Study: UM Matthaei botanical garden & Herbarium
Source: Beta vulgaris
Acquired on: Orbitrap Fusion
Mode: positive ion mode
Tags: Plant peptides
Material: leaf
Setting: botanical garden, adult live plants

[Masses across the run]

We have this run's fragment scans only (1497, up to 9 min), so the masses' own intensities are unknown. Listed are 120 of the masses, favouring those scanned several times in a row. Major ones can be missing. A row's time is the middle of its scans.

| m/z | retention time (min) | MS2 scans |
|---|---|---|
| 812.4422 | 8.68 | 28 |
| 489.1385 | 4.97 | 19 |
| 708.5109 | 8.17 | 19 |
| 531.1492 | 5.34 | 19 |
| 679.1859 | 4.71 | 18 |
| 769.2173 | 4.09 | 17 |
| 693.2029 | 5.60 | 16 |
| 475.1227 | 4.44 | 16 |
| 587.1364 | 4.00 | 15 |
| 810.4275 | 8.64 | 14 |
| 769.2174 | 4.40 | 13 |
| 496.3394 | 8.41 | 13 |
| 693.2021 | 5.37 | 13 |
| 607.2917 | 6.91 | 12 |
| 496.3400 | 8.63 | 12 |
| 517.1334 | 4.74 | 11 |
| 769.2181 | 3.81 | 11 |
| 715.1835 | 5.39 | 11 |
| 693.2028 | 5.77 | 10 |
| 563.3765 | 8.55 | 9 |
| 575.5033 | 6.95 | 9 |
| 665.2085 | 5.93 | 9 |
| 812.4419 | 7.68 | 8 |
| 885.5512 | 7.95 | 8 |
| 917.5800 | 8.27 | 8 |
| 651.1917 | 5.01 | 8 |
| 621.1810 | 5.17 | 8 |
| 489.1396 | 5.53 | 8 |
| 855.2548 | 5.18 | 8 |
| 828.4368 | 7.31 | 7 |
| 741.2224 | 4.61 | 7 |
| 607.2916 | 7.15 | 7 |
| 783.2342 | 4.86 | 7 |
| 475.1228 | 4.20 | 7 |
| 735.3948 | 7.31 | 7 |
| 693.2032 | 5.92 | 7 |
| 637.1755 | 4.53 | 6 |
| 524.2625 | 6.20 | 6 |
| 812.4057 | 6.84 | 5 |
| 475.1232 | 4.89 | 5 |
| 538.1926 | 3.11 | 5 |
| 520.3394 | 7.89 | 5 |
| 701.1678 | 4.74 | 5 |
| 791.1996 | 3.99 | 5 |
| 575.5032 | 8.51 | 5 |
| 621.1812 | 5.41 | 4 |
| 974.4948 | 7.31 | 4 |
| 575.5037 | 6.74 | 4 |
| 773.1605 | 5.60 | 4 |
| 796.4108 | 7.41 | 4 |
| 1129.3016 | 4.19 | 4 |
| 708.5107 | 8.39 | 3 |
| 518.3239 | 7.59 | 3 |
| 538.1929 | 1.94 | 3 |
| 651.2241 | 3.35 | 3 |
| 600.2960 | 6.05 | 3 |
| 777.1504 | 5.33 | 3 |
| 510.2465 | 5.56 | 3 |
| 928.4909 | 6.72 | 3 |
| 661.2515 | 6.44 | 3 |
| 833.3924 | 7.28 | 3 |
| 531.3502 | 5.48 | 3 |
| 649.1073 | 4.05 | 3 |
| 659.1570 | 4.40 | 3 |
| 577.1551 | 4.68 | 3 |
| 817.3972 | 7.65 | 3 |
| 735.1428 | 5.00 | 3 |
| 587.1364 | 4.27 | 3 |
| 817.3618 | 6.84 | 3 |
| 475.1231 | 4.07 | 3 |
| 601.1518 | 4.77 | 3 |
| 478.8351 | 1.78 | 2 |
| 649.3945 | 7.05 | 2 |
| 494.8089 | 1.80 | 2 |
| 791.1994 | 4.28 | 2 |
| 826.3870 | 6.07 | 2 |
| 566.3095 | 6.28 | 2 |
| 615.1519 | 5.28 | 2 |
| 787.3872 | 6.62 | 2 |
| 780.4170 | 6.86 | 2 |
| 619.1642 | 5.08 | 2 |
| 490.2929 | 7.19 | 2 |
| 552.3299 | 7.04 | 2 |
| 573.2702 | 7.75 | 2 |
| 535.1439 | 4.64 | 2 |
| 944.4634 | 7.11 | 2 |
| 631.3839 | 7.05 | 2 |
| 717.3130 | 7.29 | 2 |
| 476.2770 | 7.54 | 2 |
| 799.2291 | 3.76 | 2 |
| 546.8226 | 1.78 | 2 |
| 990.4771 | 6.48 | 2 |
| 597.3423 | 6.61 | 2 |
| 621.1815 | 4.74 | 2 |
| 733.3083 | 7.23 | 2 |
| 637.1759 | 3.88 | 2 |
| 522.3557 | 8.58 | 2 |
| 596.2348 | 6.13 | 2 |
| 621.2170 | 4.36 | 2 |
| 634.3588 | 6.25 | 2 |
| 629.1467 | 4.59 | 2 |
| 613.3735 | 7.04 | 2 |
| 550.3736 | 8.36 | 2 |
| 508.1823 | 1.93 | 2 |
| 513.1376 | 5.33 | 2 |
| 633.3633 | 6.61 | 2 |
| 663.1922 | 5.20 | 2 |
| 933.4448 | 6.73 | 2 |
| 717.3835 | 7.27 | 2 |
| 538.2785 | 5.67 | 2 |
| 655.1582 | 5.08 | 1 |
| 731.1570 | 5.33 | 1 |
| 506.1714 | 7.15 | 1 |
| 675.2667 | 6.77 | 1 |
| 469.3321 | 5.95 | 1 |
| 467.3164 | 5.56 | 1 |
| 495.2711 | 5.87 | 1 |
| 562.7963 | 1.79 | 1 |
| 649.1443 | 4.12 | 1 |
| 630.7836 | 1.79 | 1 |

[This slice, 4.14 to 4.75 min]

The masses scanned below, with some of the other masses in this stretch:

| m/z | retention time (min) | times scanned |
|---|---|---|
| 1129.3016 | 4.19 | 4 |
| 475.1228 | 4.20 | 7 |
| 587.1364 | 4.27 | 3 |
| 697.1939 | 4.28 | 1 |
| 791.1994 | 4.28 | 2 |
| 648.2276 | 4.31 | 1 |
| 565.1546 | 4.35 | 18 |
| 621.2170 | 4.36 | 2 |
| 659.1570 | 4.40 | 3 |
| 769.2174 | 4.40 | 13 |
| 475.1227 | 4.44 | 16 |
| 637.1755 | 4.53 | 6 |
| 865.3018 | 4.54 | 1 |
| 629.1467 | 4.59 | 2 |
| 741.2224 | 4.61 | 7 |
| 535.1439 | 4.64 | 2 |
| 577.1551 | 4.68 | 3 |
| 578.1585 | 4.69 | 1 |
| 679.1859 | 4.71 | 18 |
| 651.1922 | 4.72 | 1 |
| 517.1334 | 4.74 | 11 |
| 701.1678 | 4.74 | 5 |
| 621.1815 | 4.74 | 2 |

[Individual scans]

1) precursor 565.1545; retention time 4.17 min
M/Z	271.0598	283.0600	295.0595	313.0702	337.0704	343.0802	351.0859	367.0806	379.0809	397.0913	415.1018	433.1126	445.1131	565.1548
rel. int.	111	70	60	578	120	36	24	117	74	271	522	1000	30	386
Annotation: Ion formula C26H29O14+; adduct and structure open.
Assigned peaks: 271.0598: C15H11O5+ | 283.0600: C16H11O5+ | 295.0595: C17H11O5+ | 313.0702: C17H13O6+ | 337.0704: C19H13O6+ | 367.0806: C20H15O7+ | 397.0913: C21H17O8+ | 415.1018: C21H19O9+ | 433.1126: C21H21O10+ | 565.1548: C26H29O14+ (precursor)

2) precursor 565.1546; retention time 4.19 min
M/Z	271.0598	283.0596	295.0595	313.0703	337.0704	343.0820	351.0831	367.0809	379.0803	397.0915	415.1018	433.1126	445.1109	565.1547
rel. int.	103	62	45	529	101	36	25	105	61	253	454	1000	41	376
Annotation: Ion formula C26H29O14+; adduct and structure open.
Assigned peaks: 271.0598: C15H11O5+ | 283.0596: C16H11O5+ | 295.0595: C17H11O5+ | 313.0703: C17H13O6+ | 337.0704: C19H13O6+ | 367.0809: C20H15O7+ | 397.0915: C21H17O8+ | 415.1018: C21H19O9+ | 433.1126: C21H21O10+ | 565.1547: C26H29O14+ (precursor)

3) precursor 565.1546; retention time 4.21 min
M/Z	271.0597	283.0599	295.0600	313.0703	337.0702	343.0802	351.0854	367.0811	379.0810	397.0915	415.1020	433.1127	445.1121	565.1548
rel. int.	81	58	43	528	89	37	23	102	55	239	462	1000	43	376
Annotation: Ion formula C26H29O14+; adduct and structure open.
Assigned peaks: 271.0597: C15H11O5+ | 283.0599: C16H11O5+ | 295.0600: C17H11O5+ | 313.0703: C17H13O6+ | 337.0702: C19H13O6+ | 367.0811: C20H15O7+ | 397.0915: C21H17O8+ | 415.1020: C21H19O9+ | 433.1127: C21H21O10+ | 445.1121: C22H21O10+ | 565.1548: C26H29O14+ (precursor)

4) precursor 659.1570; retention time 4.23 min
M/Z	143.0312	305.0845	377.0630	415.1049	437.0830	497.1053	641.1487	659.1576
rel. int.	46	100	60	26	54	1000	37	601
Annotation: Likely formula C29H32O16 ([M+Na]+, ion C29H32NaO16+).
Assigned peaks: 143.0312: C4H8NaO4+ | 305.0845: C10H18NaO9+ | 377.0630: C19H14NaO7+ | 437.0830: C21H18NaO9+ | 497.1053: C23H22NaO11+ | 659.1576: C29H32NaO16+ (precursor)

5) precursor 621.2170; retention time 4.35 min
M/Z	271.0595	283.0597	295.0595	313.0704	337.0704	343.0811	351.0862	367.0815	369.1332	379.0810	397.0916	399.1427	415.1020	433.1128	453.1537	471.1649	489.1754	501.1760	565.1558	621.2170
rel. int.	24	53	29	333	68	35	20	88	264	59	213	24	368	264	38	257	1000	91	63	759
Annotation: Likely formula C30H36O14 ([M+H]+, ion C30H37O14+).
Assigned peaks: 283.0597: C16H11O5+ | 313.0704: C17H13O6+ | 337.0704: C19H13O6+ | 367.0815: C20H15O7+ | 369.1332: C21H21O6+ | 397.0916: C21H17O8+ | 415.1020: C21H19O9+ | 433.1128: C21H21O10+ | 471.1649: C25H27O9+ | 489.1754: C25H29O10+ | 501.1760: C26H29O10+ | 565.1558: C26H29O14+ (loss of C4H8) | 621.2170: C30H37O14+ (precursor)

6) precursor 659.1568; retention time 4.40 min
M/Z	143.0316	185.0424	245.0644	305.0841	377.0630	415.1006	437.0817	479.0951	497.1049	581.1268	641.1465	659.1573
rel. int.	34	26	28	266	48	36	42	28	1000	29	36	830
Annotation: Likely formula C29H32O16 ([M+Na]+, ion C29H32NaO16+).
Assigned peaks: 305.0841: C10H18NaO9+ | 377.0630: C19H14NaO7+ | 497.1049: C23H22NaO11+ | 659.1573: C29H32NaO16+ (precursor)

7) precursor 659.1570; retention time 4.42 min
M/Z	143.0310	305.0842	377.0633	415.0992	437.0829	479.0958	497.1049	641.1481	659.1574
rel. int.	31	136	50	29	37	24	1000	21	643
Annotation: Likely formula C29H32O16 ([M+Na]+, ion C29H32NaO16+).
Assigned peaks: 305.0842: C10H18NaO9+ | 377.0633: C19H14NaO7+ | 497.1049: C23H22NaO11+ | 659.1574: C29H32NaO16+ (precursor)

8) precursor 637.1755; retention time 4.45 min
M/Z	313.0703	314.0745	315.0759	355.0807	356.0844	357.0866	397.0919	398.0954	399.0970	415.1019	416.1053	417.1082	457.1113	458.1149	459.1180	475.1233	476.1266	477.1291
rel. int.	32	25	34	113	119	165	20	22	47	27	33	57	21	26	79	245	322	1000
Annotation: Likely formula C29H32O16 ([M+H]+, ion C29H33O16+). Some main peaks are unassigned, so the spectrum may be mixed.

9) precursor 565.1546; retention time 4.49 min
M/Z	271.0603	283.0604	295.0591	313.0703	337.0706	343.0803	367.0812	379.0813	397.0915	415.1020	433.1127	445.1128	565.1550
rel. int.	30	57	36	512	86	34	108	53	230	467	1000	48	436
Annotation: Likely formula C26H28O14 ([M+H]+, ion C26H29O14+).
Candidates for C26H28O14 [M+H]+, with the chance of each: 34% O=c1cc(-c2ccc(O)cc2)oc2c(C3OC(CO)C(O)C(O)C3OC3OCC(O)C(O)C3O)c(O)cc(O)c12 | 13% Isovitexin 2''-O-arabinoside, O=c1cc(-c2ccc(O)cc2)oc2cc(O)c(C3OC(CO)C(O)C(O)C3OC3OCC(O)C(O)C3O)c(O)c12 | 53% something else
Assigned peaks: 283.0604: C16H11O5+ | 313.0703: C17H13O6+ | 337.0706: C19H13O6+ | 367.0812: C20H15O7+ | 397.0915: C21H17O8+ | 415.1020: C21H19O9+ | 433.1127: C21H21O10+ | 445.1128: C22H21O10+ | 565.1550: C26H29O14+ (precursor)

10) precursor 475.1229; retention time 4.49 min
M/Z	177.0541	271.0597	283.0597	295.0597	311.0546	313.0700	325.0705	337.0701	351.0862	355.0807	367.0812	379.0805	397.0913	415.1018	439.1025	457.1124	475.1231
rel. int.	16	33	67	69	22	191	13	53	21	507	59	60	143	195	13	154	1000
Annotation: Ion formula C23H23O11+; adduct and structure open. May be an in-source fragment.
Assigned peaks: 271.0597: C15H11O5+ | 283.0597: C16H11O5+ | 295.0597: C17H11O5+ | 311.0546: C17H11O6+ | 313.0700: C17H13O6+ | 337.0701: C19H13O6+ | 351.0862: C20H15O6+ | 355.0807: C19H15O7+ | 367.0812: C20H15O7+ | 379.0805: C21H15O7+ | 397.0913: C21H17O8+ (loss of C2H6O3) | 415.1018: C21H19O9+ (loss of C2H4O2) | 457.1124: C23H21O10+ (loss of H2O) | 475.1231: C23H23O11+ (precursor)

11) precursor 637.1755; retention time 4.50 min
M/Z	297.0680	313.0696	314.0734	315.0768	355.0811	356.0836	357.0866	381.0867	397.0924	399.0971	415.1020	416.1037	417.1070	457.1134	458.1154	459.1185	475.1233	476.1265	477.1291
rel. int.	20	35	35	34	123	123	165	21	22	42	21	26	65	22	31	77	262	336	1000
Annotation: Likely formula C29H32O16 ([M+H]+, ion C29H33O16+). Some main peaks are unassigned, so the spectrum may be mixed.

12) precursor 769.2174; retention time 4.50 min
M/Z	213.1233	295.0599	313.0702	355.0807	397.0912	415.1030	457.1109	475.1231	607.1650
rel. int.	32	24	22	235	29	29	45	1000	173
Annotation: Likely formula C34H40O20 ([M+H]+, ion C34H41O20+).
Assigned peaks: 355.0807: C19H15O7+ | 475.1231: C23H23O11+ | 607.1650: C28H31O15+

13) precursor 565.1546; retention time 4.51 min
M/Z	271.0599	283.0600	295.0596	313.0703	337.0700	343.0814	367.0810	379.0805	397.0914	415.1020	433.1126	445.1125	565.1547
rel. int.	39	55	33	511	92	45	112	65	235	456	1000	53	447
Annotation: Likely formula C26H28O14 ([M+H]+, ion C26H29O14+).
Candidates for C26H28O14 [M+H]+, with the chance of each: 34% O=c1cc(-c2ccc(O)cc2)oc2c(C3OC(CO)C(O)C(O)C3OC3OCC(O)C(O)C3O)c(O)cc(O)c12 | 13% Isovitexin 2''-O-arabinoside, O=c1cc(-c2ccc(O)cc2)oc2cc(O)c(C3OC(CO)C(O)C(O)C3OC3OCC(O)C(O)C3O)c(O)c12 | 53% something else
Assigned peaks: 283.0600: C16H11O5+ | 313.0703: C17H13O6+ | 337.0700: C19H13O6+ | 343.0814: C18H15O7+ | 367.0810: C20H15O7+ | 397.0914: C21H17O8+ | 415.1020: C21H19O9+ | 433.1126: C21H21O10+ | 445.1125: C22H21O10+ | 565.1547: C26H29O14+ (precursor)

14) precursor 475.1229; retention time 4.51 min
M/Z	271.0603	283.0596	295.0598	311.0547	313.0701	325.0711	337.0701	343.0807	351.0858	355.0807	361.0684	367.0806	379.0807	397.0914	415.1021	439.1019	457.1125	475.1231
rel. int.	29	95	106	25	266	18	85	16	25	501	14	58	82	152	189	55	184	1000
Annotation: Ion formula C23H23O11+; adduct and structure open. Class: Flavonoids. May be an in-source fragment.
Assigned peaks: 271.0603: C15H11O5+ | 283.0596: C16H11O5+ | 295.0598: C17H11O5+ | 311.0547: C17H11O6+ | 313.0701: C17H13O6+ | 337.0701: C19H13O6+ | 351.0858: C20H15O6+ | 355.0807: C19H15O7+ | 367.0806: C20H15O7+ | 379.0807: C21H15O7+ | 397.0914: C21H17O8+ (loss of C2H6O3) | 415.1021: C21H19O9+ (loss of C2H4O2) | 439.1019: C23H19O9+ (loss of 2 H2O) | 457.1125: C23H21O10+ (loss of H2O) | 475.1231: C23H23O11+ (precursor)

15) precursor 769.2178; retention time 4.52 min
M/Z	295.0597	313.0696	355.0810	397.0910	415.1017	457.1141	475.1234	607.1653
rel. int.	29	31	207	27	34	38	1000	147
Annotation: Likely formula C34H40O20 ([M+H]+, ion C34H41O20+).
Assigned peaks: 355.0810: C19H15O7+ | 475.1234: C23H23O11+ | 607.1653: C28H31O15+

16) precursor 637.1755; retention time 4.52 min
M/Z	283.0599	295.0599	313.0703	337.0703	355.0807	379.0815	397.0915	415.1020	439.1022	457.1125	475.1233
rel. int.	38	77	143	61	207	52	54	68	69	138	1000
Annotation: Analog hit: Meloside A | O=c1cc(-c2ccc(O)cc2)oc2cc(O)c(C3OC(CO)C(O)C(O)C3OC3OC(CO)C(O)C(O)C3O)c(O)c12 | [M+H]+ | delta +42.0106 | +C2H2O. Formula C29H32O16, [M+H]+. The link is tentative.
Assigned peaks: 283.0599: C16H11O5+ | 295.0599: C17H11O5+ | 313.0703: C17H13O6+ | 337.0703: C19H13O6+ | 355.0807: C19H15O7+ | 379.0815: C21H15O7+ | 397.0915: C21H17O8+ | 415.1020: C21H19O9+ | 439.1022: C23H19O9+ | 457.1125: C23H21O10+ | 475.1233: C23H23O11+

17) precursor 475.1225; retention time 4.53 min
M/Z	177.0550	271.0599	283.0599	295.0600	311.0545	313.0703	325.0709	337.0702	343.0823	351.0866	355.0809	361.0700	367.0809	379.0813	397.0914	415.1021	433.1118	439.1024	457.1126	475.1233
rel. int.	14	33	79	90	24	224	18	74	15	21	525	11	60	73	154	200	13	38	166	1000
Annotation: Ion formula C23H23O11+; adduct and structure open. Class: Flavonoids. May be an in-source fragment.
Assigned peaks: 271.0599: C15H11O5+ | 283.0599: C16H11O5+ | 295.0600: C17H11O5+ | 311.0545: C17H11O6+ | 313.0703: C17H13O6+ | 337.0702: C19H13O6+ | 355.0809: C19H15O7+ | 367.0809: C20H15O7+ | 379.0813: C21H15O7+ | 397.0914: C21H17O8+ (loss of C2H6O3) | 415.1021: C21H19O9+ (loss of C2H4O2) | 439.1024: C23H19O9+ (loss of 2 H2O) | 457.1126: C23H21O10+ (loss of H2O) | 475.1233: C23H23O11+ (precursor)

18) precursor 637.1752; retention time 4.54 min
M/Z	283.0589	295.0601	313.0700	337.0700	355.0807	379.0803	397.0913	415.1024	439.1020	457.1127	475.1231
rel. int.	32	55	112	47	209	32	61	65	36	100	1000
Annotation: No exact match. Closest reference: Meloside A, O=c1cc(-c2ccc(O)cc2)oc2cc(O)c(C3OC(CO)C(O)C(O)C3OC3OC(CO)C(O)C(O)C3O)c(O)c12 ([M+H]+ 595.1657), shifted by +42.0106 (+C2H2O). Formula C29H32O16, [M+H]+. The formula is firmer than the structure.
Assigned peaks: 295.0601: C17H11O5+ | 313.0700: C17H13O6+ | 337.0700: C19H13O6+ | 355.0807: C19H15O7+ | 379.0803: C21H15O7+ | 397.0913: C21H17O8+ | 415.1024: C21H19O9+ | 439.1020: C23H19O9+ | 457.1127: C23H21O10+ | 475.1231: C23H23O11+

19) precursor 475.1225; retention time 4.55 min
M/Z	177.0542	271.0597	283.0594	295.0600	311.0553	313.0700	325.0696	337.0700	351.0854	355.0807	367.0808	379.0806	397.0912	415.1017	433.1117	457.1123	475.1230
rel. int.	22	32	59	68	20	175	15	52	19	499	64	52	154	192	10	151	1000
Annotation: Ion formula C23H23O11+; adduct and structure open. May be an in-source fragment.
Assigned peaks: 177.0542: C10H9O3+ | 271.0597: C15H11O5+ | 283.0594: C16H11O5+ | 295.0600: C17H11O5+ | 311.0553: C17H11O6+ | 313.0700: C17H13O6+ | 337.0700: C19H13O6+ | 355.0807: C19H15O7+ | 367.0808: C20H15O7+ | 379.0806: C21H15O7+ | 397.0912: C21H17O8+ (loss of C2H6O3) | 415.1017: C21H19O9+ (loss of C2H4O2) | 457.1123: C23H21O10+ (loss of H2O) | 475.1230: C23H23O11+ (precursor)

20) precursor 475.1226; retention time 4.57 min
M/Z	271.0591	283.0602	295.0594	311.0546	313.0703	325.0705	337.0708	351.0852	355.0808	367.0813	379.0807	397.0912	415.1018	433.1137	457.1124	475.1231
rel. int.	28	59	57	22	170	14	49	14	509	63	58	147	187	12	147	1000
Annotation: Ion formula C23H23O11+; adduct and structure open.
Assigned peaks: 271.0591: C15H11O5+ | 283.0602: C16H11O5+ | 295.0594: C17H11O5+ | 311.0546: C17H11O6+ | 313.0703: C17H13O6+ | 337.0708: C19H13O6+ | 355.0808: C19H15O7+ | 367.0813: C20H15O7+ | 379.0807: C21H15O7+ | 397.0912: C21H17O8+ (loss of C2H6O3) | 415.1018: C21H19O9+ (loss of C2H4O2) | 457.1124: C23H21O10+ (loss of H2O) | 475.1231: C23H23O11+ (precursor)

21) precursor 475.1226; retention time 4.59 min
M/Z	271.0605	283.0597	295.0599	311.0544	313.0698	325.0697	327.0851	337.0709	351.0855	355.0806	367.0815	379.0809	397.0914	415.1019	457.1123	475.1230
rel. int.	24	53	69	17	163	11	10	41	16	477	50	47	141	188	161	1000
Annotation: Ion formula C23H23O11+; adduct and structure open. May be an in-source fragment.
Assigned peaks: 271.0605: C15H11O5+ | 283.0597: C16H11O5+ | 295.0599: C17H11O5+ | 313.0698: C17H13O6+ | 337.0709: C19H13O6+ | 355.0806: C19H15O7+ | 367.0815: C20H15O7+ | 379.0809: C21H15O7+ | 397.0914: C21H17O8+ (loss of C2H6O3) | 415.1019: C21H19O9+ (loss of C2H4O2) | 457.1123: C23H21O10+ (loss of H2O) | 475.1230: C23H23O11+ (precursor)

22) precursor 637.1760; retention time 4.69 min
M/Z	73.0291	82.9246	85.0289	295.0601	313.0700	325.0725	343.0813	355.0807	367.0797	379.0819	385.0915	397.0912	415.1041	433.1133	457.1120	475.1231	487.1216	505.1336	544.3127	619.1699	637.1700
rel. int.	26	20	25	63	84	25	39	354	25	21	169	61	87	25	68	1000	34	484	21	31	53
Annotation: Likely formula C29H32O16 ([M+H]+, ion C29H33O16+).
Assigned peaks: 295.0601: C17H11O5+ | 313.0700: C17H13O6+ | 355.0807: C19H15O7+ | 385.0915: C20H17O8+ | 397.0912: C21H17O8+ | 415.1041: C21H19O9+ | 457.1120: C23H21O10+ | 475.1231: C23H23O11+ | 505.1336: C24H25O12+ | 637.1700: C29H33O16+ (precursor)

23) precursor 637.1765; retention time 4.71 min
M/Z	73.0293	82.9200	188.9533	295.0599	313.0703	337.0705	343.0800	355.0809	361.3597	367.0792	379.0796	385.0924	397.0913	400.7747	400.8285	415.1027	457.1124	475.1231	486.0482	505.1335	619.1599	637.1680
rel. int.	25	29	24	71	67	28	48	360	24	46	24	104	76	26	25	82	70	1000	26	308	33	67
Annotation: Likely formula C29H32O16 ([M+H]+, ion C29H33O16+).
Assigned peaks: 295.0599: C17H11O5+ | 313.0703: C17H13O6+ | 343.0800: C18H15O7+ | 355.0809: C19H15O7+ | 385.0924: C20H17O8+ | 397.0913: C21H17O8+ | 415.1027: C21H19O9+ | 457.1124: C23H21O10+ | 475.1231: C23H23O11+ | 505.1335: C24H25O12+

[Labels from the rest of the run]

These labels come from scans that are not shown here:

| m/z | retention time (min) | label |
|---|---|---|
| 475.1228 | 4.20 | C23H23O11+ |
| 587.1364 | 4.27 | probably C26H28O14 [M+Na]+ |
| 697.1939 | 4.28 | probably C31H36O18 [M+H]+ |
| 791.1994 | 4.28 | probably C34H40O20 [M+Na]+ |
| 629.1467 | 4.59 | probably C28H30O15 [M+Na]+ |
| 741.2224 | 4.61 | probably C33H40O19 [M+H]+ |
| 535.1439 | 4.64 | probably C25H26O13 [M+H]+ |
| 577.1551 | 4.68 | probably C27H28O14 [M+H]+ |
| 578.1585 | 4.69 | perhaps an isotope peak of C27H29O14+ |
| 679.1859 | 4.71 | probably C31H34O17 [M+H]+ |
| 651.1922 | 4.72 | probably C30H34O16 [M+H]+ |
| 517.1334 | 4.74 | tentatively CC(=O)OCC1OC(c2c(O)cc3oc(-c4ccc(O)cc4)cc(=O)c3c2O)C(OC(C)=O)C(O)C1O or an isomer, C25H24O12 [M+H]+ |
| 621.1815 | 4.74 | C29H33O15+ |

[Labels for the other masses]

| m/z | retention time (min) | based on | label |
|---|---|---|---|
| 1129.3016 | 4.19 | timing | probably [2M+H]+ of the molecule that gives 587.1364 (C26H28O14) |
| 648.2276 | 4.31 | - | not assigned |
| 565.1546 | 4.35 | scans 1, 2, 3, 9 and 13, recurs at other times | probably C26H28O14 [M+H]+ (perhaps background, or a peak's tail) |
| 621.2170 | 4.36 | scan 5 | probably C30H36O14 [M+H]+ |
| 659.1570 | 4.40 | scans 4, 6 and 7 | probably C29H32O16 [M+Na]+ |
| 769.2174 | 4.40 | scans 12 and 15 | probably C34H40O20 [M+H]+ |
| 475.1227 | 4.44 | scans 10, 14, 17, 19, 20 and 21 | C23H23O11+ |
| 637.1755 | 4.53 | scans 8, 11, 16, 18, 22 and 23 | probably C29H32O16 [M+H]+ (the spectrum may be mixed) |
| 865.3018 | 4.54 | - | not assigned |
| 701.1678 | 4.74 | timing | probably [M+Na]+ of the molecule that gives 679.1859 (C31H34O17) |

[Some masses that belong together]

- At 4.27 min, 2 masses probably come from one molecule, C26H28O14: 587.1364 [M+Na]+ and 1129.3016 [2M+H]+.
- At 4.71 min, 2 masses probably come from one molecule, C31H34O17: 679.1859 [M+H]+ and 701.1678 [M+Na]+.